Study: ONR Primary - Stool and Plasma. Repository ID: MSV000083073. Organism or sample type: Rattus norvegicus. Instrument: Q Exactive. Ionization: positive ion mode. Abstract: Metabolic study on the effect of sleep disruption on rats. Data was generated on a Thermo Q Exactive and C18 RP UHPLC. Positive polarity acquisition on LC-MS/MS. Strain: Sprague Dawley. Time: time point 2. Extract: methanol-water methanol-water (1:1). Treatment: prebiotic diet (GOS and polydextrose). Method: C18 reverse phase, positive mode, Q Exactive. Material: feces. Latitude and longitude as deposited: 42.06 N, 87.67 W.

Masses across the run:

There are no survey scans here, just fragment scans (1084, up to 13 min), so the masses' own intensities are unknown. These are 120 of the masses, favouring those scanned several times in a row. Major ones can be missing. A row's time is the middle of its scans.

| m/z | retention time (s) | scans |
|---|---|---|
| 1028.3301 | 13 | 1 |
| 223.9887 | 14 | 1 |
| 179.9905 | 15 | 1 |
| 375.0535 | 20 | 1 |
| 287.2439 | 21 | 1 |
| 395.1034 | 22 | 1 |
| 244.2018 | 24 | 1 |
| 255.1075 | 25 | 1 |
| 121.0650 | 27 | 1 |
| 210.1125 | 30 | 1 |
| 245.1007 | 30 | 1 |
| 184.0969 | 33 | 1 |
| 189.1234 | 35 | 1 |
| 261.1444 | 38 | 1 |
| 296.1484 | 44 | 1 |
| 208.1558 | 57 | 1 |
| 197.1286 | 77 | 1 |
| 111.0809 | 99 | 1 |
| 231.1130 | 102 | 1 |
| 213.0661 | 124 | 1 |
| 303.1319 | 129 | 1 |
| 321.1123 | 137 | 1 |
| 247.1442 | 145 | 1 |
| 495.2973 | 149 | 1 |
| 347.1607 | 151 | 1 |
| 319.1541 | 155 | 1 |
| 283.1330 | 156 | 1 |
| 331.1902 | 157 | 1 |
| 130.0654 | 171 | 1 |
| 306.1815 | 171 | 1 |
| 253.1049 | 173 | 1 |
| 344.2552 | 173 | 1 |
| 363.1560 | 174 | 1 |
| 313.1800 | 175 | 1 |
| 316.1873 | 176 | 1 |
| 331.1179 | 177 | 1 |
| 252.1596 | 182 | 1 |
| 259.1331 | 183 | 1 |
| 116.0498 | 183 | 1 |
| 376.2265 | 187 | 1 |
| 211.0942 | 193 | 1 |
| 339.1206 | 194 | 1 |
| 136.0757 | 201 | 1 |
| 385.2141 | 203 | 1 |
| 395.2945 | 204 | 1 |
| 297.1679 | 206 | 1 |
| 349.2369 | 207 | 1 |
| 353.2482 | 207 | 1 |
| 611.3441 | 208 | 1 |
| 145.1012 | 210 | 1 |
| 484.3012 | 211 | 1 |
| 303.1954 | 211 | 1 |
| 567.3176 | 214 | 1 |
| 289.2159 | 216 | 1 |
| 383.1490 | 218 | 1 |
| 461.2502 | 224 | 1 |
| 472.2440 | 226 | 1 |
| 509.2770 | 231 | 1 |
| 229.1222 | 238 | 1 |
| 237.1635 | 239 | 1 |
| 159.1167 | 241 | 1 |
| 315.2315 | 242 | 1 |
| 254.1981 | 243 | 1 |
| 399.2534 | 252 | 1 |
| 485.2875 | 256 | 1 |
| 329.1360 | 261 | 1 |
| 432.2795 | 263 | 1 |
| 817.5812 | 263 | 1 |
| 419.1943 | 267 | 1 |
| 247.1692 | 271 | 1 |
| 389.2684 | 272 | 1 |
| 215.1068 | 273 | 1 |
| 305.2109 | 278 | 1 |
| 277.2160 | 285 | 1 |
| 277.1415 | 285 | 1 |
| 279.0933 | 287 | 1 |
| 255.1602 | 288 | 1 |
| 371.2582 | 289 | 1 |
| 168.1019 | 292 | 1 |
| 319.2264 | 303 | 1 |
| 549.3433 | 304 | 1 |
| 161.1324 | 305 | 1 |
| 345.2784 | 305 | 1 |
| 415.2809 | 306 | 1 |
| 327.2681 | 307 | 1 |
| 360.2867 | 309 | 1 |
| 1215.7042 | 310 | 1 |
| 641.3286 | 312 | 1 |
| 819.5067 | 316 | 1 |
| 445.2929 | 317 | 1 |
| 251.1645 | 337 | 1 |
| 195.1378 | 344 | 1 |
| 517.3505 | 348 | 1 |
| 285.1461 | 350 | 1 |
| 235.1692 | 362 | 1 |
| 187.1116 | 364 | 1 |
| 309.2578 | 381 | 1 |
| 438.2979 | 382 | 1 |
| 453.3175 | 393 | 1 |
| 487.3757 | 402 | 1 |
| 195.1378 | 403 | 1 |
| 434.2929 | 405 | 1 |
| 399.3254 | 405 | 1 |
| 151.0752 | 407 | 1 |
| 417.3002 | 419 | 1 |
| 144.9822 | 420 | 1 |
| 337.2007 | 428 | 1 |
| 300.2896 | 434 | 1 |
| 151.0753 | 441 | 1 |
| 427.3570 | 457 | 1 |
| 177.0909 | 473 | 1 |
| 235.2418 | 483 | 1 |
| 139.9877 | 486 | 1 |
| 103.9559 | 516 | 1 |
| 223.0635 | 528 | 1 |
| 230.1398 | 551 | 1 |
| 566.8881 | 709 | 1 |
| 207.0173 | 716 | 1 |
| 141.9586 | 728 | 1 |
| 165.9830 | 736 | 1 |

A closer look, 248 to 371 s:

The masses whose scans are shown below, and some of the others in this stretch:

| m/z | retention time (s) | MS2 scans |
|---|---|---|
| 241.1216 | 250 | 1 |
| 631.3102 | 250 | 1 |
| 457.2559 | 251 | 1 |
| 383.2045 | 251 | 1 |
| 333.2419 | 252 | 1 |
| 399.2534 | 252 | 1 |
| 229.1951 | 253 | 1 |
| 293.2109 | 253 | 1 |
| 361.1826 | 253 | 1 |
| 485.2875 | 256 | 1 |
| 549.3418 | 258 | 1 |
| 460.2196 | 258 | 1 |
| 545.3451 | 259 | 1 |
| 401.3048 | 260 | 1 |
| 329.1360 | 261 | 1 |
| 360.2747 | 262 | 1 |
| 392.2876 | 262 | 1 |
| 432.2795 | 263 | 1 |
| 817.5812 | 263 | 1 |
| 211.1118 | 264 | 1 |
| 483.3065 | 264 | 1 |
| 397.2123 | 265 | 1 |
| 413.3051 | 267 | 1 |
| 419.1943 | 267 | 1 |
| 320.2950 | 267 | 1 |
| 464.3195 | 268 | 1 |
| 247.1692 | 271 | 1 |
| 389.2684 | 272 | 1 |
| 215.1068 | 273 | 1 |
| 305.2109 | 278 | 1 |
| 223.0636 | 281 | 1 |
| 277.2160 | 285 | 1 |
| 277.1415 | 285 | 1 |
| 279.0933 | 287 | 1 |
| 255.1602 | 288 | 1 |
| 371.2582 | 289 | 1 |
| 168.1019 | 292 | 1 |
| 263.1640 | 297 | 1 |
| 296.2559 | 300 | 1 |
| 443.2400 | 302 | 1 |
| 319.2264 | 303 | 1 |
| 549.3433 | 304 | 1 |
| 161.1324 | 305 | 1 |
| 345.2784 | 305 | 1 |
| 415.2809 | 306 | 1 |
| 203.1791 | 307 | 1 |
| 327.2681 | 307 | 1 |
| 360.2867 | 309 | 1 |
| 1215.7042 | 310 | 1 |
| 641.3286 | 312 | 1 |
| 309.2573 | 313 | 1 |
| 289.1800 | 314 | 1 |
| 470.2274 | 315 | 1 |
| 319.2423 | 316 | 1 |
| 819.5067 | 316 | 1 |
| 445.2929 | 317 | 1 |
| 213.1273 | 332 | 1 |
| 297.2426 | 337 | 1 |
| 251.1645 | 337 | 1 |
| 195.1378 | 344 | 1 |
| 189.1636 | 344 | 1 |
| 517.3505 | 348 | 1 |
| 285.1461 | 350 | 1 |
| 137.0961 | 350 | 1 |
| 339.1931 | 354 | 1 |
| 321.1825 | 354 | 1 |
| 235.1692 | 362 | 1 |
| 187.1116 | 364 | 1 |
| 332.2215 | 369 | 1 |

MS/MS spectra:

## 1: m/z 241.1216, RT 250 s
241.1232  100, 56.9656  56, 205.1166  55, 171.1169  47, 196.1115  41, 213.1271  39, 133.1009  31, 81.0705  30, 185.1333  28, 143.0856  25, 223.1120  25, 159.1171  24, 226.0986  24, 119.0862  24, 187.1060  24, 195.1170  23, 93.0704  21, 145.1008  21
Best ion formula, uncertain: C16H17O2+. A better scan would help confirm this. Estimated probability 0.88.
Annotated peaks: 241.1232: C16H17O2+ precursor | 226.0986: C15H14O2+• | 223.1120: C16H15O+ (loss of H2O) | 213.1271: C15H17O+ (loss of CO) | 195.1170: C15H15+ (loss of CH2O2) | 185.1333: C14H17+ (loss of C2O2) | 171.1169: C13H15+ (loss of C3H2O2) | 159.1171: C12H15+ (loss of C4H2O2) | 145.1008: C11H13+ (loss of C5H4O2) | 143.0856: C11H11+ (loss of C5H6O2) | 133.1009: C10H13+ | 119.0862: C9H11+ | 93.0704: C7H9+ | 81.0705: C6H9+

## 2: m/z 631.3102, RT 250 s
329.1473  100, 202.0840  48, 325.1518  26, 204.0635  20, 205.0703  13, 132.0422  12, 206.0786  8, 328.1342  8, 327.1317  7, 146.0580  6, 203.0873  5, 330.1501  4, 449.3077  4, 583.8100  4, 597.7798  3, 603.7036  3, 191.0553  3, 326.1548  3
Best ion formula, uncertain: C33H44N4NaO7+. Estimated probability 0.51.
Candidates for C33H44N4O7 [M+Na]+, with the chance of each: CCC1=C(C)C(Cc2[nH]c(Cc3[nH]c(CC4NC(=O)C(C)=C4CCO)c(C)c3CCC(=O)O)c(CCC(=O)O)c2C)NC1=O, p=25% | something else, p=75%
Annotated peaks: 329.1473: C16H22N2NaO4+ | 328.1342: C22H18NO2+ | 327.1317: C16H20N2NaO4+ | 206.0786: C9H13NNaO3+ | 204.0635: C9H11NNaO3+ | 202.0840: C10H13NNaO2+ | 146.0580: C7H9NNaO+ | 132.0422: C6H7NNaO+

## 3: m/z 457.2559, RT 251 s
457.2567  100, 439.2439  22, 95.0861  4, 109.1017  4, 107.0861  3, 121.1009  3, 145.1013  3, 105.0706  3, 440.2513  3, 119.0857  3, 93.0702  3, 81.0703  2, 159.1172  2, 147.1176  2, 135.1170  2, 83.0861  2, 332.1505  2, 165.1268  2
Ion C25H38NaO6+, likely [M+Na]+ of C25H38O6; structure open. Estimated probability 0.96.
Annotated peaks: 457.2567: C25H38NaO6+ precursor | 165.1268: C11H17O+ | 159.1172: C12H15+ | 147.1176: C11H15+ | 145.1013: C11H13+ | 135.1170: C10H15+ | 121.1009: C9H13+ | 119.0857: C9H11+ | 109.1017: C8H13+ | 107.0861: C8H11+ | 105.0706: C8H9+ | 95.0861: C7H11+ | 93.0702: C7H9+ | 83.0861: C6H11+ | 81.0703: C6H9+

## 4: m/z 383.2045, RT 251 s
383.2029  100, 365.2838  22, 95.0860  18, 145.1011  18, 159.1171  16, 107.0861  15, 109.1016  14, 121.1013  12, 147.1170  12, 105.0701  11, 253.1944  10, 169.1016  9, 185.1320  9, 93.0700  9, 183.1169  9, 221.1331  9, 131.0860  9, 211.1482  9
Low-mass fragments fit 169.1016 C13H13+, 159.1171 C12H15+, 147.1170 C11H15+, 145.1011 C11H13+, 131.0860 C10H11+, 121.1013 C9H13+, 109.1016 C8H13+, 107.0861 C8H11+, 105.0701 C8H9+, 95.0860 C7H11+, 93.0700 C7H9+.

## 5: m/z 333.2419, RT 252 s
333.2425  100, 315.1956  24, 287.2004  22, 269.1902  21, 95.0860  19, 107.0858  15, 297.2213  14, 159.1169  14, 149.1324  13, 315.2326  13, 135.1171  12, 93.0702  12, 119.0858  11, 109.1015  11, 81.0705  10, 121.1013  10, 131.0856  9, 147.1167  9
Ion formula C21H33O3+; adduct and structure open. Estimated probability 1.00. Class: Steroids and steroid derivatives.
Candidates, with the chance of each: Alfaxalone, CC(=O)C1CCC2C3CCC4CC(O)CCC4(C)C3C(=O)CC12C as [M+H]+, p=48% | 5beta-dihydrodeoxycorticosterone, CC12CCC(=O)CC1CCC1C2CCC2(C)C(C(=O)CO)CCC12 as [M+H]+, p=10% | Tetrahydrocorticosterone, CC12CC(O)C3C(CCC4CC(O)CCC43C)C1CCC2C(=O)CO as [M+H-H2O]+, p=9% | Pregnanetriolone, CC(O)C1(O)CCC2C3CCC4CC(O)CCC4(C)C3C(=O)CC21C as [M+H-H2O]+, p=8% | Tetrahydrodeoxycortisol, CC12CCC(O)CC1CCC1C2CCC2(C)C1CCC2(O)C(=O)CO as [M+H-H2O]+, p=5% | something else, p=20%
Annotated peaks: 333.2425: C21H33O3+ precursor | 315.2326: C21H31O2+ (loss of H2O) | 297.2213: C21H29O+ (loss of 2 H2O) | 287.2004: C19H27O2+ (loss of C2H6O) | 269.1902: C19H25O+ | 159.1169: C12H15+ | 149.1324: C11H17+ | 147.1167: C11H15+ | 135.1171: C10H15+ | 131.0856: C10H11+ | 121.1013: C9H13+ | 119.0858: C9H11+ | 109.1015: C8H13+ | 107.0858: C8H11+ | 95.0860: C7H11+ | 93.0702: C7H9+ | 81.0705: C6H9+

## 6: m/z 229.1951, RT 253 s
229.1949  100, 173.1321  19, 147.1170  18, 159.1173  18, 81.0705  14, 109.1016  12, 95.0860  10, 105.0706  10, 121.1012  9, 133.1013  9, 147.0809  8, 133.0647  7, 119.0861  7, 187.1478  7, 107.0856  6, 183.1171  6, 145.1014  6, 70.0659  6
Precursor loses C3H6 to 187.1478, C4H8 to 173.1321. Low-mass fragments fit 159.1173 C12H15+, 147.1170 C11H15+, 145.1014 C11H13+, 133.1013 C10H13+, 121.1012 C9H13+, 119.0861 C9H11+, 109.1016 C8H13+, 107.0856 C8H11+, 105.0706 C8H9+, 95.0860 C7H11+, 81.0705 C6H9+.

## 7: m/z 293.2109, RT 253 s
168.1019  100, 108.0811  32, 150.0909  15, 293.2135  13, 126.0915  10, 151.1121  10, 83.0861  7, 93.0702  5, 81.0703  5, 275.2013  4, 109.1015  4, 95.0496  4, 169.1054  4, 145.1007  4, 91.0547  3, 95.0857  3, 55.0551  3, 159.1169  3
Ion formula C18H29O3+; adduct and structure open. Some main peaks are unassigned, so the spectrum may be mixed.

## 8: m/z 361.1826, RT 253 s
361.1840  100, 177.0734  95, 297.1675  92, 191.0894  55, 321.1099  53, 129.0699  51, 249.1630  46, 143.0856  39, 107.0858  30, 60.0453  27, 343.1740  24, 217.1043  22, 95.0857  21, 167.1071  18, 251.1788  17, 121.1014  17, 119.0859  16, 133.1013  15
Precursor loses CH2O2 + H2O to 297.1675. Low-mass fragments fit 167.1071 C10H15O2+, 143.0856 C11H11+, 133.1013 C10H13+, 129.0699 C10H9+, 121.1014 C9H13+, 119.0859 C9H11+, 107.0858 C8H11+, 95.0857 C7H11+.

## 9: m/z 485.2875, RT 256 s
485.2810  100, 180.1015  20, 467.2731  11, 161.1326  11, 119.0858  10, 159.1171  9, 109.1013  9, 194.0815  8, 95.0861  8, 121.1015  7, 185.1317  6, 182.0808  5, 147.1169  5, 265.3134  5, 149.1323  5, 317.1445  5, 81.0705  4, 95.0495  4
Low-mass fragments fit 161.1326 C12H17+, 159.1171 C12H15+, 149.1323 C11H17+, 147.1169 C11H15+, 121.1015 C9H13+, 119.0858 C9H11+, 109.1013 C8H13+, 95.0861 C7H11+, 95.0495 C6H7O+, 81.0705 C6H9+.

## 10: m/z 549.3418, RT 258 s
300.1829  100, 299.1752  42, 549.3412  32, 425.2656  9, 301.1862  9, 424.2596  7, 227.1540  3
Ion C32H45N4O4+, likely [M+H]+ of C32H44N4O4; structure open. A better scan would help confirm this. Estimated probability 0.79.
Annotated peaks: 549.3412: C32H45N4O4+ precursor | 424.2596: C25H34N3O3+ | 300.1829: C18H24N2O2+• | 299.1752: C18H23N2O2+

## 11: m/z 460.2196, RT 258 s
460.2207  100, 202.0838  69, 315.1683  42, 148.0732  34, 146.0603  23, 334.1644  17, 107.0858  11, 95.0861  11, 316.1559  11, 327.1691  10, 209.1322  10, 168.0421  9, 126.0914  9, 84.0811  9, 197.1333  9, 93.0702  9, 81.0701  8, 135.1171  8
Best ion formula, uncertain: C25H31N3NaO4+. Estimated probability 0.66.
Annotated peaks: 460.2207: C25H31N3NaO4+ precursor | 327.1691: C17H24N2NaO3+ | 316.1559: C18H22NO4+ | 315.1683: C16H24N2NaO3+ | 209.1322: C16H17+ | 202.0838: C10H13NNaO2+ | 197.1333: C15H17+ | 168.0421: C9H7NNaO+ | 148.0732: C7H11NNaO+ | 146.0603: C9H8NO+ | 135.1171: C10H15+ | 126.0914: C7H12NO+ | 107.0858: C8H11+ | 95.0861: C7H11+ | 93.0702: C7H9+ | 84.0811: C5H10N+ | 81.0701: C6H9+

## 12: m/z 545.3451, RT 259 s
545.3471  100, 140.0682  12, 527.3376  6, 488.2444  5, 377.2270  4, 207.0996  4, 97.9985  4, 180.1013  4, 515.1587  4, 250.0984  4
Ion formula C30H50NaO7+; adduct and structure open. A better scan would help confirm this.

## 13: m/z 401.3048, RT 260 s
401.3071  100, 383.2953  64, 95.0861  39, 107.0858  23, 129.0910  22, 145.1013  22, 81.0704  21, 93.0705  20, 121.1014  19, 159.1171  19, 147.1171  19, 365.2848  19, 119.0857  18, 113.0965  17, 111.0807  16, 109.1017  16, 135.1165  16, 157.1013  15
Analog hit: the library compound | CCOC(=O)CCC(C)C1CCC2C3CCC4CC(O)CCC4(C)C3CC(O)C12C | [M+H-H2O]+ | delta -2.0157 | -H2. 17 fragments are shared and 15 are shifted. That gives C26H41O3+. The link is tentative.
Annotated peaks: 401.3071: C26H41O3+ precursor | 383.2953: C26H39O2+ (loss of H2O) | 159.1171: C12H15+ | 157.1013: C12H13+ | 147.1171: C11H15+ | 145.1013: C11H13+ | 135.1165: C10H15+ | 121.1014: C9H13+ | 119.0857: C9H11+ | 109.1017: C8H13+ | 107.0858: C8H11+ | 95.0861: C7H11+ | 93.0705: C7H9+ | 81.0704: C6H9+

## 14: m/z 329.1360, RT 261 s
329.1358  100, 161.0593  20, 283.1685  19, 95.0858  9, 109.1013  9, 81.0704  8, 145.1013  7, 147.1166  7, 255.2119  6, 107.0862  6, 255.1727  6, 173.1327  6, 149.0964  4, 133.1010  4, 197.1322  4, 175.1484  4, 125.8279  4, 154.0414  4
Best ion formula, uncertain: C17H22NaO5+. Estimated probability 0.55.
Annotated peaks: 329.1358: C17H22NaO5+ precursor | 197.1322: C15H17+ | 175.1484: C13H19+ | 173.1327: C13H17+ | 161.0593: C10H9O2+ | 154.0414: C11H6O+• | 149.0964: C10H13O+ | 147.1166: C11H15+ | 145.1013: C11H13+ | 133.1010: C10H13+ | 109.1013: C8H13+ | 107.0862: C8H11+ | 95.0858: C7H11+ | 81.0704: C6H9+

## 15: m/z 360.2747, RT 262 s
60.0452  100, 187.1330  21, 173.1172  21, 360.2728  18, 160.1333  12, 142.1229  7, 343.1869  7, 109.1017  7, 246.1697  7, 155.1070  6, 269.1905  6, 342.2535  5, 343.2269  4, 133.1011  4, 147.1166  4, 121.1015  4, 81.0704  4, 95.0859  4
Ion C19H38NO5+, likely [M+H]+ of C19H37NO5; structure open. Estimated probability 0.82.
Annotated peaks: 360.2728: C19H38NO5+ precursor | 246.1697: C12H24NO4+ | 187.1330: C10H19O3+ | 173.1172: C9H17O3+ | 160.1333: C8H18NO2+ | 155.1070: C9H15O2+ | 147.1166: C11H15+ | 142.1229: C8H16NO+ | 133.1011: C10H13+ | 109.1017: C8H13+ | 60.0452: C2H6NO+

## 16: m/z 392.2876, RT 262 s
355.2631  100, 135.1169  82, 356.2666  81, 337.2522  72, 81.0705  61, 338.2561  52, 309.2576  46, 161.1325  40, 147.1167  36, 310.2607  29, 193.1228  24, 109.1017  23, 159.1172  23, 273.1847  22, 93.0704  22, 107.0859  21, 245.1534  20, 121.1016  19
[M+H]+ of C24H38O4; probably 12-Ketolithocholic acid, CC(CCC(=O)O)C1CCC2C3CCC4CC(O)CCC4(C)C3CC(=O)C12C or a near isomer. What was isolated is the M+1 isotope of that ion. Estimated probability 0.78.

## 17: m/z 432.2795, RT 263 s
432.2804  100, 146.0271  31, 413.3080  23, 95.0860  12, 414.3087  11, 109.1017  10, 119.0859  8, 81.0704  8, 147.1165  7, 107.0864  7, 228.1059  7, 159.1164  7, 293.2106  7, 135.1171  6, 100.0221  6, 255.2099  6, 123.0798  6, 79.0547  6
Best ion formula, uncertain: C24H40NaO5+. What was isolated is the M+1 isotope of that ion. Estimated probability 0.64.

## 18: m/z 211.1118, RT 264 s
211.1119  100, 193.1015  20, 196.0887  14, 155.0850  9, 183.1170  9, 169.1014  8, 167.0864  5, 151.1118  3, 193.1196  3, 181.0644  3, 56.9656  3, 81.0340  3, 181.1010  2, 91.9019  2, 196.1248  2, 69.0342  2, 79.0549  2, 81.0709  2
Ion C15H15O+, likely [M+H]+ of C15H14O; structure open. Estimated probability 0.84.
Annotated peaks: 211.1119: C15H15O+ precursor | 196.0887: C14H12O+• | 193.1015: C15H13+ (loss of H2O) | 183.1170: C14H15+ (loss of CO) | 181.1010: C14H13+ (loss of CH2O) | 181.0644: C13H9O+ (loss of C2H6) | 169.1014: C13H13+ (loss of C2H2O) | 167.0864: C13H11+ (loss of C2H4O) | 155.0850: C12H11+ (loss of C3H4O) | 81.0709: C6H9+ | 81.0340: C5H5O+ | 79.0549: C6H7+ | 69.0342: C4H5O+

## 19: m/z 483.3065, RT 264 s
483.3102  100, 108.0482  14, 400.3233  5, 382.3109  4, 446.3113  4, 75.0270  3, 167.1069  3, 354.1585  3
Best ion formula, uncertain: C28H44NaO5+. This ion alone may not settle the call.

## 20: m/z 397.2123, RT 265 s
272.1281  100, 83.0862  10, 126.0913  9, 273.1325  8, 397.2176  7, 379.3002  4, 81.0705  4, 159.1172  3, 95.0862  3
Ion formula C23H29N2O4+; adduct and structure open. A better scan would help confirm this. Estimated probability 0.94.
Annotated peaks: 272.1281: C16H18NO3+ | 126.0913: C7H12NO+ | 83.0862: C6H11+ | 81.0705: C6H9+

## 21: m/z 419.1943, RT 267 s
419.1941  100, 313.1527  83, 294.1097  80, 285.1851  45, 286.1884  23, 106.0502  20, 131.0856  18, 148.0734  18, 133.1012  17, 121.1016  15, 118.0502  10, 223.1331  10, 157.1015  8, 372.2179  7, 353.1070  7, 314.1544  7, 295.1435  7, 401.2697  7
Ion C23H28N2NaO4+, likely [M+Na]+ of C23H28N2O4; structure open. A better scan would help confirm this. Estimated probability 0.75.
Annotated peaks: 419.1941: C23H28N2NaO4+ precursor | 313.1527: C16H22N2NaO3+ | 295.1435: C18H19N2O2+ | 294.1097: C16H17NNaO3+ | 285.1851: C19H25O2+ | 223.1331: C13H19O3+ | 157.1015: C12H13+ | 148.0734: C7H11NNaO+ | 133.1012: C10H13+ | 131.0856: C10H11+ | 121.1016: C9H13+ | 118.0502: C4H8NO3+ | 106.0502: C3H8NO3+

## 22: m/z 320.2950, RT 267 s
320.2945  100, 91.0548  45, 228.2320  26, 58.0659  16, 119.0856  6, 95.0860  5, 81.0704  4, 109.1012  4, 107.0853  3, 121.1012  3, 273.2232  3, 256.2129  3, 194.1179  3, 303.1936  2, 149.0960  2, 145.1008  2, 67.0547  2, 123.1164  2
Ion C21H38NO+, likely [M]+ of C21H38NO; structure open. Estimated probability 0.89. Class: Benzene and substituted derivatives.
Candidates for C21H38NO [M]+, with the chance of each: benzyl-(12-hydroxydodecyl)-dimethylazanium, C[N+](C)(CCCCCCCCCCCCO)Cc1ccccc1, p=49% | benzyl-(11-hydroxydodecyl)-dimethylazanium, CC(O)CCCCCCCCCC[N+](C)(C)Cc1ccccc1, p=8% | benzyl-(2-hydroxydodecyl)-dimethylazanium, CCCCCCCCCCC(O)C[N+](C)(C)Cc1ccccc1, p=5% | something else, p=38%
Annotated peaks: 320.2945: C21H38NO+ precursor | 228.2320: C14H30NO+ (loss of C7H8) | 149.0960: C10H13O+ | 145.1008: C11H13+ | 123.1164: C9H15+ | 121.1012: C9H13+ | 119.0856: C9H11+ | 109.1012: C8H13+ | 107.0853: C8H11+ | 95.0860: C7H11+ | 91.0548: C7H7+ | 81.0704: C6H9+ | 67.0547: C5H7+ | 58.0659: C3H8N+

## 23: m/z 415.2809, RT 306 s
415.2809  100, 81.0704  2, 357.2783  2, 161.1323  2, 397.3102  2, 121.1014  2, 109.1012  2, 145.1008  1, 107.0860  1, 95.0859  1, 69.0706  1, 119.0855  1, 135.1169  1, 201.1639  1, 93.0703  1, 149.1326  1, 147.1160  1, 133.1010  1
Formula C24H40O4, ion [M+Na]+. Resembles Deoxycholic acid (CC(CCC(=O)O)C1CCC2C3CCC4CC(O)CCC4(C)C3CC(O)C12C) but not peak for peak; possibly an isomer.
Annotated peaks: 415.2809: C24H40NaO4+ precursor | 357.2783: C24H37O2+ | 201.1639: C15H21+ | 161.1323: C12H17+ | 149.1326: C11H17+ | 145.1008: C11H13+ | 135.1169: C10H15+ | 133.1010: C10H13+ | 121.1014: C9H13+ | 119.0855: C9H11+ | 109.1012: C8H13+ | 107.0860: C8H11+ | 95.0859: C7H11+ | 93.0703: C7H9+ | 81.0704: C6H9+ | 69.0706: C5H9+

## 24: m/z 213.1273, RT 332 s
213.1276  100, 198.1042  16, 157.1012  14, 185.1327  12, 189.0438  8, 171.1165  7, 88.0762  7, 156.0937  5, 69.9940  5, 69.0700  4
Ion formula C15H17O+; adduct and structure open. Estimated probability 1.00.
Annotated peaks: 213.1276: C15H17O+ precursor | 198.1042: C14H14O+• | 185.1327: C14H17+ (loss of CO) | 171.1165: C13H15+ (loss of C2H2O) | 157.1012: C12H13+ (loss of C3H4O) | 156.0937: C12H12+• | 69.0700: C5H9+

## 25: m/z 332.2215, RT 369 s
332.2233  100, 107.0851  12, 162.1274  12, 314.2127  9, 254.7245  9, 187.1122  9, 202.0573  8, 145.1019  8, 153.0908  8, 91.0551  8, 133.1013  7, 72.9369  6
Ion formula C20H30NO3+; adduct and structure open. Estimated probability 0.97.
Annotated peaks: 332.2233: C20H30NO3+ precursor | 314.2127: C20H28NO2+ (loss of H2O) | 187.1122: C13H15O+ | 162.1274: C11H16N+ | 153.0908: C9H13O2+ | 145.1019: C11H13+ | 133.1013: C10H13+ | 107.0851: C8H11+ | 91.0551: C7H7+

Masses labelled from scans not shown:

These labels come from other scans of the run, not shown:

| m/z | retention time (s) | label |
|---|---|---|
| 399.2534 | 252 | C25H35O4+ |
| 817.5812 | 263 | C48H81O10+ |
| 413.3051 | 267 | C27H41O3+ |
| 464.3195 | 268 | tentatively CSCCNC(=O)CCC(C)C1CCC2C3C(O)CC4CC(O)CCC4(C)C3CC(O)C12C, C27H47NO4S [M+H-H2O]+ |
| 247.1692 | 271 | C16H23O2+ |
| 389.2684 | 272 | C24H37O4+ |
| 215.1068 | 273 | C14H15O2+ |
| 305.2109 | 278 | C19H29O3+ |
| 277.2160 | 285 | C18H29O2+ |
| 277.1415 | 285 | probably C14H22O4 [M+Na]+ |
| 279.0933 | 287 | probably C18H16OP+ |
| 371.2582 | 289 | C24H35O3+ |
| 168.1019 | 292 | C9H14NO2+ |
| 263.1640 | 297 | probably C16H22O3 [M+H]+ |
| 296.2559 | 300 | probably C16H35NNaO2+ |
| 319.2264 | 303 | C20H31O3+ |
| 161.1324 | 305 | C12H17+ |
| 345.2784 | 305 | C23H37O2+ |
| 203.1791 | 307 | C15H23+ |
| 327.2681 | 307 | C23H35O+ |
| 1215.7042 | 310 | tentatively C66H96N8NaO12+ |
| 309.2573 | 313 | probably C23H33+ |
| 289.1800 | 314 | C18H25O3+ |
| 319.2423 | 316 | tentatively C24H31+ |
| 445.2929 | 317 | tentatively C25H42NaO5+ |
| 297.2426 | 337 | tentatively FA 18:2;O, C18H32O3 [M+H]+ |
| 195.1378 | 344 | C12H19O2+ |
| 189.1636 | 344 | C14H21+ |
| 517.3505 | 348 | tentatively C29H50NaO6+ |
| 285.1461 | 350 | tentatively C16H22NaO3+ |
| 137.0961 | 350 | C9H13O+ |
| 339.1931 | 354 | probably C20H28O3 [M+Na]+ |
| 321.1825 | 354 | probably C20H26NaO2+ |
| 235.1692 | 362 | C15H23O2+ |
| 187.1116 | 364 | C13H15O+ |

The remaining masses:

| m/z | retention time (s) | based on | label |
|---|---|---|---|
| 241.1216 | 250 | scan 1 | tentatively C16H17O2+ |
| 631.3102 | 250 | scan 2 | tentatively C33H44N4NaO7+ |
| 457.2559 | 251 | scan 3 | probably C25H38O6 [M+Na]+ |
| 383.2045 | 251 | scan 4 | not assigned |
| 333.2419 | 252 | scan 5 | C21H33O3+ |
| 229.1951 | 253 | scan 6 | not assigned |
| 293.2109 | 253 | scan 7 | probably C18H29O3+ (the spectrum may be mixed) |
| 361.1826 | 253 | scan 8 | not assigned |
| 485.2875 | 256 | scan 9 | not assigned |
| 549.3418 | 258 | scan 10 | probably C32H44N4O4 [M+H]+ |
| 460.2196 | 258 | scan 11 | tentatively C25H31N3NaO4+ |
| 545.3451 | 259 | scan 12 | probably C30H50NaO7+ |
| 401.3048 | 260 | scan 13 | C26H41O3+ |
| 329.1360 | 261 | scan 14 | tentatively C17H22NaO5+ |
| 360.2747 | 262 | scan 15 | probably C19H37NO5 [M+H]+ |
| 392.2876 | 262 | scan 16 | perhaps an isotope peak of C24H39O4+ |
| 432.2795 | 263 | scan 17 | perhaps an isotope peak of C24H40NaO5+ |
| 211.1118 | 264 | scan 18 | probably C15H14O [M+H]+ |
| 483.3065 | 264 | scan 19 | tentatively C28H44NaO5+ |
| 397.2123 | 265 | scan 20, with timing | probably [M+H]+ of the molecule that gives 419.1943 (C23H28N2O4) |
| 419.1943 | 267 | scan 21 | probably C23H28N2O4 [M+Na]+ |
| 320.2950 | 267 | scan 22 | probably C21H38NO [M]+ |
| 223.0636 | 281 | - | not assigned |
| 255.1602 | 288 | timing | probably [M+H]+ of the molecule that gives 277.1415 (C14H22O4) |
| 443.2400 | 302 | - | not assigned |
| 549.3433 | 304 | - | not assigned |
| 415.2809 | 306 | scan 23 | tentatively Deoxycholic acid or an isomer, C24H40O4 [M+Na]+ |
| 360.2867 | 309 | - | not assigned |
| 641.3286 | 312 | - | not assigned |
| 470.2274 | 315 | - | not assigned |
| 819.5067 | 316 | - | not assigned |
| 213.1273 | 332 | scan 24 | C15H17O+ |
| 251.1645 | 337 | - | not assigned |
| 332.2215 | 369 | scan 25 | C20H30NO3+ |

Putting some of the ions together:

- At 267 s, 2 masses probably come from one molecule, C23H28N2O4: 419.1943 [M+Na]+ and 397.2123 [M+H]+.
- At 285 s, 2 masses probably come from one molecule, C14H22O4: 277.1415 [M+Na]+ and 255.1602 [M+H]+.